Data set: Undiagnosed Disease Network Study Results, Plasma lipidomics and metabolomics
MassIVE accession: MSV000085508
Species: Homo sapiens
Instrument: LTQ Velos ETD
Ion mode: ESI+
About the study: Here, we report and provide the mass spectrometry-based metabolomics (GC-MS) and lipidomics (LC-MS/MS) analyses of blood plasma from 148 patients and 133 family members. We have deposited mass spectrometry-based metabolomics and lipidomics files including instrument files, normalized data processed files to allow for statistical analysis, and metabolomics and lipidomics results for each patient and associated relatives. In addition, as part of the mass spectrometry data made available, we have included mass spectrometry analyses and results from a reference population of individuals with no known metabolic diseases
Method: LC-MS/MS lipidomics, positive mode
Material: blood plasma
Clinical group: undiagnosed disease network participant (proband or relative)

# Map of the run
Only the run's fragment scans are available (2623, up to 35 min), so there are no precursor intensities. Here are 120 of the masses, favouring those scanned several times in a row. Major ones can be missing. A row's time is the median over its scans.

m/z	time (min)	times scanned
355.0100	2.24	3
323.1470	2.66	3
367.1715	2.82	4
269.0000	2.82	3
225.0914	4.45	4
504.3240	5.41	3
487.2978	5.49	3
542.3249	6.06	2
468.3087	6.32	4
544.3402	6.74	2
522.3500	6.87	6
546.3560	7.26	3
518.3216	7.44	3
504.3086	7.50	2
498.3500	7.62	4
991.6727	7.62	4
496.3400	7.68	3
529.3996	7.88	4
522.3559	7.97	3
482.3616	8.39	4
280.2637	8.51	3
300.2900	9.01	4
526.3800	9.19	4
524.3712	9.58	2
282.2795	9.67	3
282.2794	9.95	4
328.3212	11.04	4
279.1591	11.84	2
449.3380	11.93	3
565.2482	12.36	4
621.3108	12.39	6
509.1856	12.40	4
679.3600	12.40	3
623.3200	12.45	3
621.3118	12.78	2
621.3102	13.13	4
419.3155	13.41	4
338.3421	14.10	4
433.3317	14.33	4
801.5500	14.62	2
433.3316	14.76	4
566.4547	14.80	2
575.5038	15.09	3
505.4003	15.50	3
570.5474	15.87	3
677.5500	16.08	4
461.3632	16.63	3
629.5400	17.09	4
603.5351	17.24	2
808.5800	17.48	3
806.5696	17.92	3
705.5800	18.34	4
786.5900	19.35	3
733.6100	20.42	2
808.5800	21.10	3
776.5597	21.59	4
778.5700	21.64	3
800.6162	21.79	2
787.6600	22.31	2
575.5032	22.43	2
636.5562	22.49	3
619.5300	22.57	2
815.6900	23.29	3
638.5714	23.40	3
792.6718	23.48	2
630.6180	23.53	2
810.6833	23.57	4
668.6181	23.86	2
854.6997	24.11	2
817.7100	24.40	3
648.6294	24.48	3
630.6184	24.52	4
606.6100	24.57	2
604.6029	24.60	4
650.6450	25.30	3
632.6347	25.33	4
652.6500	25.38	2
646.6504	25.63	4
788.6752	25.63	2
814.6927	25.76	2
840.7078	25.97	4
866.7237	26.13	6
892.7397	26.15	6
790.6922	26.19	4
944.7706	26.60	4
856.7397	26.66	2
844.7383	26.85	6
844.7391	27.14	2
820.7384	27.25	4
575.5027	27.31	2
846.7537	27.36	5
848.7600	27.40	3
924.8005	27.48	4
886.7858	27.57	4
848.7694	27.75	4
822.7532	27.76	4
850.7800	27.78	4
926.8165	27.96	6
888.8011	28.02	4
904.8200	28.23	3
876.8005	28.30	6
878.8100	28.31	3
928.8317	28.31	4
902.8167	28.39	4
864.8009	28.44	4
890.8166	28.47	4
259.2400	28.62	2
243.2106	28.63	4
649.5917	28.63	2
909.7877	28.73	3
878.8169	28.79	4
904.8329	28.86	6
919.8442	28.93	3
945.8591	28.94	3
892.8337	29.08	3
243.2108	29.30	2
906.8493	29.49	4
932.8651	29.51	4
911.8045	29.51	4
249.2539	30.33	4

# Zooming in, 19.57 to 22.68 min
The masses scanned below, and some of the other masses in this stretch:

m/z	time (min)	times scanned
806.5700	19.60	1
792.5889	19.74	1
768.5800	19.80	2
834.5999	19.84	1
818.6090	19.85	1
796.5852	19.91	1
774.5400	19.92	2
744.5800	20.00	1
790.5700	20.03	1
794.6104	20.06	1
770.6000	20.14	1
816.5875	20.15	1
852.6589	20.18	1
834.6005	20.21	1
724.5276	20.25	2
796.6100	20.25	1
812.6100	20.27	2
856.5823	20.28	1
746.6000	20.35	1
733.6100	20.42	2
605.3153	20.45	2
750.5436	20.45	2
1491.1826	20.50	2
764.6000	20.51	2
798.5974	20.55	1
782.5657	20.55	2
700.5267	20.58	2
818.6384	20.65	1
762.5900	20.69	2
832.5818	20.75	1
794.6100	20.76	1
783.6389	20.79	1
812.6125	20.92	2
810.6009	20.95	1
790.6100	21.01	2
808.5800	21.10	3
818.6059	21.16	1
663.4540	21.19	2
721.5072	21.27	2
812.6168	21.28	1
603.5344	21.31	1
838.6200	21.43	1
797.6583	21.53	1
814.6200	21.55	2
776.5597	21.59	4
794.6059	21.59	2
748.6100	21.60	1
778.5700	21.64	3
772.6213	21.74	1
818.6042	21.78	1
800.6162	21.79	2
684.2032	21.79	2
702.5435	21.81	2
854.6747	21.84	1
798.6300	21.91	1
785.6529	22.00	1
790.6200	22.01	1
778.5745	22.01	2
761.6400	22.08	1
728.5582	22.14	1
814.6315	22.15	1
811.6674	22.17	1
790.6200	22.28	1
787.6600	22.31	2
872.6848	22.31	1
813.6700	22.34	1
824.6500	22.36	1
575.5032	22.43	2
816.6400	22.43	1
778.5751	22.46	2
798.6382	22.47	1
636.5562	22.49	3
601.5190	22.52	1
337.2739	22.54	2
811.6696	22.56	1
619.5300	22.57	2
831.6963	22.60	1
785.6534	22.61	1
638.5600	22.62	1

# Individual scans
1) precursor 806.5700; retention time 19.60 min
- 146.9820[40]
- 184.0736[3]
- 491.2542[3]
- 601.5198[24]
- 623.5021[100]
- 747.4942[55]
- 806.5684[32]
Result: Likely the lipid PC 36:3 (C44H82NO8P, [M+Na]+).
Peak formulas, by exact mass: 806.5684: precursor; 747.4942: C41H73NaO8P+ (C3H9N lost); 146.9820: C2H5NaO4P+

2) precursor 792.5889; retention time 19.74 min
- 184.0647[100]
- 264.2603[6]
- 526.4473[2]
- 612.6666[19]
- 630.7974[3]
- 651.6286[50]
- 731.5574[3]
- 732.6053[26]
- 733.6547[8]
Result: Ion formula probably C46H83NO7P+. A better scan would help confirm this.

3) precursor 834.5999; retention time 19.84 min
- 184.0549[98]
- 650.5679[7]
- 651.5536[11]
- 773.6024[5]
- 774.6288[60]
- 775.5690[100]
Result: Ion formula probably C48H85NO8P+. A better scan would help confirm this.

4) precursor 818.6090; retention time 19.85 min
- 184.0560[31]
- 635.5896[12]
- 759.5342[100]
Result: Ion formula probably C48H85NO7P+. A better scan would help confirm this.
Peak formulas, by exact mass: 759.5342: C45H76O7P+ (C3H9N lost)

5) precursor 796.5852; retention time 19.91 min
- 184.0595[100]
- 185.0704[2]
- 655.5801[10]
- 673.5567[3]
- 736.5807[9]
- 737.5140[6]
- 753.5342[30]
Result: Ion formula probably C45H83NO8P+. A better scan would help confirm this.

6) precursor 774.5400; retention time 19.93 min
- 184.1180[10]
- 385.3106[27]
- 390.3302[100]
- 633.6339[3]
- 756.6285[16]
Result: Ion formula probably C45H77NO7P+.
Peak formulas, by exact mass: 385.3106: C26H41O2+

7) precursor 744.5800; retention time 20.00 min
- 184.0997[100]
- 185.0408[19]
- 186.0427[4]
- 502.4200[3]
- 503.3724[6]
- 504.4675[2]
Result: Ion formula probably C42H81NO7P+. The selected precursor is its M+2 isotope peak.

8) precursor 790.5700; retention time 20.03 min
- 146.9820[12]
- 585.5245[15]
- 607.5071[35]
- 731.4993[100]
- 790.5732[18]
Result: Likely formula C44H82NO7P ([M+Na]+, ion C44H82NNaO7P+). Likely class: Glycerophospholipids.
Peak formulas, by exact mass: 790.5732: precursor; 731.4993: C41H73NaO7P+ (C3H9N lost); 146.9820: C2H5NaO4P+

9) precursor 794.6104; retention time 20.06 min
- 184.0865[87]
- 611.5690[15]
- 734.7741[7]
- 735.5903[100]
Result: Likely formula C46H84NO7P ([M+H]+, ion C46H85NO7P+). A better scan would help confirm this.
Peak formulas, by exact mass: 735.5903: C44H82NO5P+•

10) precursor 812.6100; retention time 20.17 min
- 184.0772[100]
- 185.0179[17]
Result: Ion formula probably C46H85NO8P+. The selected precursor is its M+2 isotope peak.

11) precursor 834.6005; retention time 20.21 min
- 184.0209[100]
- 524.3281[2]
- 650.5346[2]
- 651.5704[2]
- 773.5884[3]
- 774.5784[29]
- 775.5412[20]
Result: Ion formula probably C48H85NO8P+. A better scan would help confirm this.

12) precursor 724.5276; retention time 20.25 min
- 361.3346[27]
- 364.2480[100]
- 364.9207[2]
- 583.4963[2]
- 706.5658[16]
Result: Ion formula probably C41H75NO7P+. A better scan would help confirm this.
Peak formulas, by exact mass: 364.2480: C21H34NO4+; 361.3346: C24H43NO+•

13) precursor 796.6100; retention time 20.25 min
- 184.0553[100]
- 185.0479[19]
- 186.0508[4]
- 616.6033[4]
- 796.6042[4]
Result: Ion formula probably C46H85NO7P+. The selected precursor is its M+2 isotope peak.

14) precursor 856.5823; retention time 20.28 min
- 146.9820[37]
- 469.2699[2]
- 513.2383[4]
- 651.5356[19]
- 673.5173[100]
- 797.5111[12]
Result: Tentatively the lipid PC 40:6 (C48H84NO8P, [M+Na]+).
Peak formulas, by exact mass: 797.5111: C45H75NaO8P+ (C3H9N lost); 513.2383: C27H39NaO6P+; 146.9820: C2H5NaO4P+

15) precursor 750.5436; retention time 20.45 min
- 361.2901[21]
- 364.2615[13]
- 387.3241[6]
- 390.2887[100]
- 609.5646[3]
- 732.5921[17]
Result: Ion formula probably C43H77NO7P+.
Peak formulas, by exact mass: 364.2615: C18H39NO4P+; 361.2901: C27H37+

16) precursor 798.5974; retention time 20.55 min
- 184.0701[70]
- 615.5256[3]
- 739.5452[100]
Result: Ion formula probably C45H85NO8P+. A better scan would help confirm this.

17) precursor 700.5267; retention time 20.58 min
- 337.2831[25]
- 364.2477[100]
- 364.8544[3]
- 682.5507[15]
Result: Likely the lipid PE 34:1 (C39H76NO8P, [M+H-H2O]+). A better scan would help confirm this.
Peak formulas, by exact mass: 364.2477: C21H34NO4+

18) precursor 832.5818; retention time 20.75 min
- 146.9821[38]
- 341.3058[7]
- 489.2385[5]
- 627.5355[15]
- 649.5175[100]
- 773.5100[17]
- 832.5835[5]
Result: Tentatively the lipid PC 38:4 (C46H84NO8P, [M+Na]+).
Peak formulas, by exact mass: 832.5835: precursor; 773.5100: C43H75NaO8P+ (C3H9N lost); 489.2385: C25H39NaO6P+; 341.3058: C21H41O3+; 146.9821: C2H5NaO4P+

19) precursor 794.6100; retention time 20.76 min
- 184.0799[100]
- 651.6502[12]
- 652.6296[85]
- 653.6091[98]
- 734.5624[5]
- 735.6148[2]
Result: Ion formula probably C46H85NO7P+. A better scan would help confirm this.

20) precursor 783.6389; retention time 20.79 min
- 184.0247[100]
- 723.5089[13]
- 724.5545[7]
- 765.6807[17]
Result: Ion formula probably C45H88N2O6P+. A better scan would help confirm this.

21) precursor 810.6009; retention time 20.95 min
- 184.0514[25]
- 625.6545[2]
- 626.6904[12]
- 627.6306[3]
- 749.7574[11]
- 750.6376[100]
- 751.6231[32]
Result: Ion formula probably C46H85NO8P+. Some main peaks are unassigned, so the spectrum may be mixed.

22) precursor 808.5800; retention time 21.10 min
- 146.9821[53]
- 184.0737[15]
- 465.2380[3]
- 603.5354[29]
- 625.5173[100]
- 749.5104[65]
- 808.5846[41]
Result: Ion formula probably C44H84NNaO8P+.
Peak formulas, by exact mass: 808.5846: precursor; 749.5104: C41H75NaO8P+ (C3H9N lost); 146.9821: C2H5NaO4P+

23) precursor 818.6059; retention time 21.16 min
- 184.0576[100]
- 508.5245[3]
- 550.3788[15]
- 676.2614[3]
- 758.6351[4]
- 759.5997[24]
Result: Ion formula probably C48H85NO7P+. A better scan would help confirm this.

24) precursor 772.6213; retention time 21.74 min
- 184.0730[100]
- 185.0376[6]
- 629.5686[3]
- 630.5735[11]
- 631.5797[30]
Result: Level 3: PC O-36:2 | C44H86NO7P | [M+H]+. Only the total of carbons and double bonds is known.
Peak formulas, by exact mass: 631.5797: C38H80O4P+; 184.0730: C5H15NO4P+

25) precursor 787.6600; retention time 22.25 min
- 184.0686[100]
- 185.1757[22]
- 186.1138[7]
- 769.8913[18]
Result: Ion formula probably C45H90N2O6P+. The selected precursor is its M+2 isotope peak.

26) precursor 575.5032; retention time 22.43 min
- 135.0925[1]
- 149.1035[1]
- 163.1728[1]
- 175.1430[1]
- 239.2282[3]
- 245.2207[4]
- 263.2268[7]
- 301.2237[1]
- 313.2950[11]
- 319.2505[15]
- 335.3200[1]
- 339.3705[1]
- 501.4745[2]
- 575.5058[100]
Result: Ion formula C37H67O4+; adduct and structure open. A better scan would help confirm this.

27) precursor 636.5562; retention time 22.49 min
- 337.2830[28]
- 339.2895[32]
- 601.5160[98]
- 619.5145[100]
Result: Ion formula C39H74NO5+; adduct and structure open. A better scan would help confirm this.

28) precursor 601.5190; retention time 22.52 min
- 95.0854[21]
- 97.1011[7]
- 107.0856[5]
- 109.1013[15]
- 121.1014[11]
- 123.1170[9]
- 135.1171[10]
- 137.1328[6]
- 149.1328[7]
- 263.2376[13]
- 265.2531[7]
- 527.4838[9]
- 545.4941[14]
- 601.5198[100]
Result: Ion formula probably C39H69O4+.
Peak formulas, by exact mass: 601.5198: precursor; 545.4941: C36H65O3+ (C3H4O lost); 527.4838: C36H63O2+ (C3H6O2 lost); 265.2531: C18H33O+; 263.2376: C18H31O+; 149.1328: C11H17+; 137.1328: C10H17+; 135.1171: C10H15+; 123.1170: C9H15+; 121.1014: C9H13+; 109.1013: C8H13+; 107.0856: C8H11+; 97.1011: C7H13+; 95.0854: C7H11+

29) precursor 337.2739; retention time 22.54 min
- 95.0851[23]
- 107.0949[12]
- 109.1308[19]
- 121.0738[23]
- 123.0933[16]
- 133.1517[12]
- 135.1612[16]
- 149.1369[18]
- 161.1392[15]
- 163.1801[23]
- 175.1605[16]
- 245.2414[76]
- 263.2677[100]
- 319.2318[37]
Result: Ion formula probably C21H37O3+.

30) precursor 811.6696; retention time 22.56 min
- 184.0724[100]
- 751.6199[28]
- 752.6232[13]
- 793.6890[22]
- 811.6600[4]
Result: Fragments are those of a sphingomyelin. Mass fits SM 42:3;O2, C47H91N2O6P, as [M+H]+. Sum composition; the individual chains are not resolved.

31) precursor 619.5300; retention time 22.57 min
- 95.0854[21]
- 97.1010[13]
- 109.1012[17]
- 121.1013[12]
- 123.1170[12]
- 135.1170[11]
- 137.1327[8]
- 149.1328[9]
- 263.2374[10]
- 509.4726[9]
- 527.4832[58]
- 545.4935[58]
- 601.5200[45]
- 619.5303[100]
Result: Likely formula C39H70O5 ([M+H]+, ion C39H71O5+).
Peak formulas, by exact mass: 619.5303: precursor; 601.5200: C39H69O4+ (H2O lost); 545.4935: C36H65O3+ (C3H6O2 lost); 527.4832: C36H63O2+ (C3H8O3 lost); 509.4726: C36H61O+; 263.2374: C18H31O+; 149.1328: C11H17+; 137.1327: C10H17+; 135.1170: C10H15+; 123.1170: C9H15+; 121.1013: C9H13+; 109.1012: C8H13+; 97.1010: C7H13+; 95.0854: C7H11+

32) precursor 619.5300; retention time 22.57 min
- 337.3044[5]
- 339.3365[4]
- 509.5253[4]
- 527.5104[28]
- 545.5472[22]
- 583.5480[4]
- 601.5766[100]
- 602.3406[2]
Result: Ion formula probably C39H71O5+. A better scan would help confirm this. Some main peaks are unassigned, so the spectrum may be mixed.

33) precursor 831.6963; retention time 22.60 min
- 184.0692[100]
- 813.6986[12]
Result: Ion formula probably C47H96N2O7P+.

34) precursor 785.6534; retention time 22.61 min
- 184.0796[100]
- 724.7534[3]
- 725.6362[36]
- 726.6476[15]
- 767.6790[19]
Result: Ion formula probably C45H90N2O6P+. Some main peaks are unassigned, so the spectrum may be mixed.

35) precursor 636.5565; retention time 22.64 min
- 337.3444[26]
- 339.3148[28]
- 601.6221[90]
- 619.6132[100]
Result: Comes out with scan 31, and the two masses fit one molecule, C39H70O5, as [M+H]+ there and [M+NH4]+ here. From this scan alone: Likely inorganic or metal-containing ion.

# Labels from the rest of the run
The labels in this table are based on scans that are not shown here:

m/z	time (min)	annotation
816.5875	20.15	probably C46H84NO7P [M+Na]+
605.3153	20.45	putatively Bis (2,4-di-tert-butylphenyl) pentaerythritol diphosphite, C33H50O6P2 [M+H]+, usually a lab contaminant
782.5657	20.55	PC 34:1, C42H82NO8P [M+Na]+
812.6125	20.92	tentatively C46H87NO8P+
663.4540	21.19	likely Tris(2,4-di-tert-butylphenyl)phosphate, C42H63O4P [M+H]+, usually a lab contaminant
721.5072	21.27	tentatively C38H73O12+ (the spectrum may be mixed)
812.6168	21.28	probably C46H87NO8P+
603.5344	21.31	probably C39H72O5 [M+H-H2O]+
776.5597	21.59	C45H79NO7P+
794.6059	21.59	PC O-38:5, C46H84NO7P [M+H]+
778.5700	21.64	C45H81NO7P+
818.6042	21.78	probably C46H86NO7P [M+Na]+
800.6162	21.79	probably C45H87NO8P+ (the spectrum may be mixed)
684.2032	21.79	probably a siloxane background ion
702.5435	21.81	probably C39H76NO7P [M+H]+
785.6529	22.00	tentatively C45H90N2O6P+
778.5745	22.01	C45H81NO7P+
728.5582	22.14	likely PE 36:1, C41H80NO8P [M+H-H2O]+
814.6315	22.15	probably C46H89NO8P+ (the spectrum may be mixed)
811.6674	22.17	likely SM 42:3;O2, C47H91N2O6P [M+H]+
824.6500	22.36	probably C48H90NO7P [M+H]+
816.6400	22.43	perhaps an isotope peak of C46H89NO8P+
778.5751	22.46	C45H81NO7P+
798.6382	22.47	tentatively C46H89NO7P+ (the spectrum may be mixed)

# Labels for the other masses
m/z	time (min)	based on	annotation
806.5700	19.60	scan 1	likely PC 36:3, C44H82NO8P [M+Na]+
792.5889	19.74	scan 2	tentatively C46H83NO7P+
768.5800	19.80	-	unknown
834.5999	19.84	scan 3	tentatively C48H85NO8P+
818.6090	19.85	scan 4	tentatively C48H85NO7P+
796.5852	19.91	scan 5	tentatively C45H83NO8P+
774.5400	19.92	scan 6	tentatively C45H77NO7P+
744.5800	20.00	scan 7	perhaps an isotope peak of C42H81NO7P+
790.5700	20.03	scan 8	probably C44H82NO7P [M+Na]+
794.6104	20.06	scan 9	probably C46H84NO7P [M+H]+
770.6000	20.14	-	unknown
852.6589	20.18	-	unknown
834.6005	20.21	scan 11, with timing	probably [M+H]+ of the molecule that gives 856.5823 (tentatively PC 40:6)
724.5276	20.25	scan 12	tentatively C41H75NO7P+
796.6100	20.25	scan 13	perhaps an isotope peak of C46H85NO7P+
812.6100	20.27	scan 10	perhaps an isotope peak of C46H85NO8P+
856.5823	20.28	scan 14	tentatively PC 40:6, C48H84NO8P [M+Na]+
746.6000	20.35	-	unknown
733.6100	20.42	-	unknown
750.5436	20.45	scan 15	tentatively C43H77NO7P+
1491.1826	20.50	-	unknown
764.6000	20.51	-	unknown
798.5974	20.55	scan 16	tentatively C45H85NO8P+
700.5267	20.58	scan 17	likely PE 34:1, C39H76NO8P [M+H-H2O]+
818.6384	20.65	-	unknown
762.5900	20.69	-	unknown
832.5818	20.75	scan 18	tentatively PC 38:4, C46H84NO8P [M+Na]+
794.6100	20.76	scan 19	tentatively C46H85NO7P+
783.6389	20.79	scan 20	tentatively C45H88N2O6P+
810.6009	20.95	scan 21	tentatively C46H85NO8P+ (the spectrum may be mixed)
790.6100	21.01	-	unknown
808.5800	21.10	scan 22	tentatively C44H84NNaO8P+
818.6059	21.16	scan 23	tentatively C48H85NO7P+
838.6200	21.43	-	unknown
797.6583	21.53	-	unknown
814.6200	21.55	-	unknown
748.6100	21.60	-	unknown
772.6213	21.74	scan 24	PC O-36:2, C44H86NO7P [M+H]+
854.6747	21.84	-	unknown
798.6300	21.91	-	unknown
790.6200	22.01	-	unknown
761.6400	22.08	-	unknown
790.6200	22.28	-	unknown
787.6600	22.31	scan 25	perhaps an isotope peak of C45H90N2O6P+
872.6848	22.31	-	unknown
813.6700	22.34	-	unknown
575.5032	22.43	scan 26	probably C37H67O4+
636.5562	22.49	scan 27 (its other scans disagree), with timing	probably [M+NH4]+ of the molecule that gives 619.5300 (C39H70O5)
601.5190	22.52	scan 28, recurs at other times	tentatively C39H69O4+ (perhaps background, or a peak's tail)
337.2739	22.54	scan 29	tentatively C21H37O3+
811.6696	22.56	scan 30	SM 42:3;O2, C47H91N2O6P [M+H]+
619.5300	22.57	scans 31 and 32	probably C39H70O5 [M+H]+
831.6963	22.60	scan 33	tentatively C47H96N2O7P+
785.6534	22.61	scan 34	tentatively C45H90N2O6P+ (the spectrum may be mixed)
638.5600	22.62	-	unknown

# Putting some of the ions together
- At 20.28 min, 2 masses probably come from one molecule, tentatively PC 40:6 (C48H84NO8P): 856.5823 [M+Na]+ and 834.6005 [M+H]+.
- At 22.57 min, 2 masses probably come from one molecule, C39H70O5: 619.5300 [M+H]+ and 636.5562 [M+NH4]+.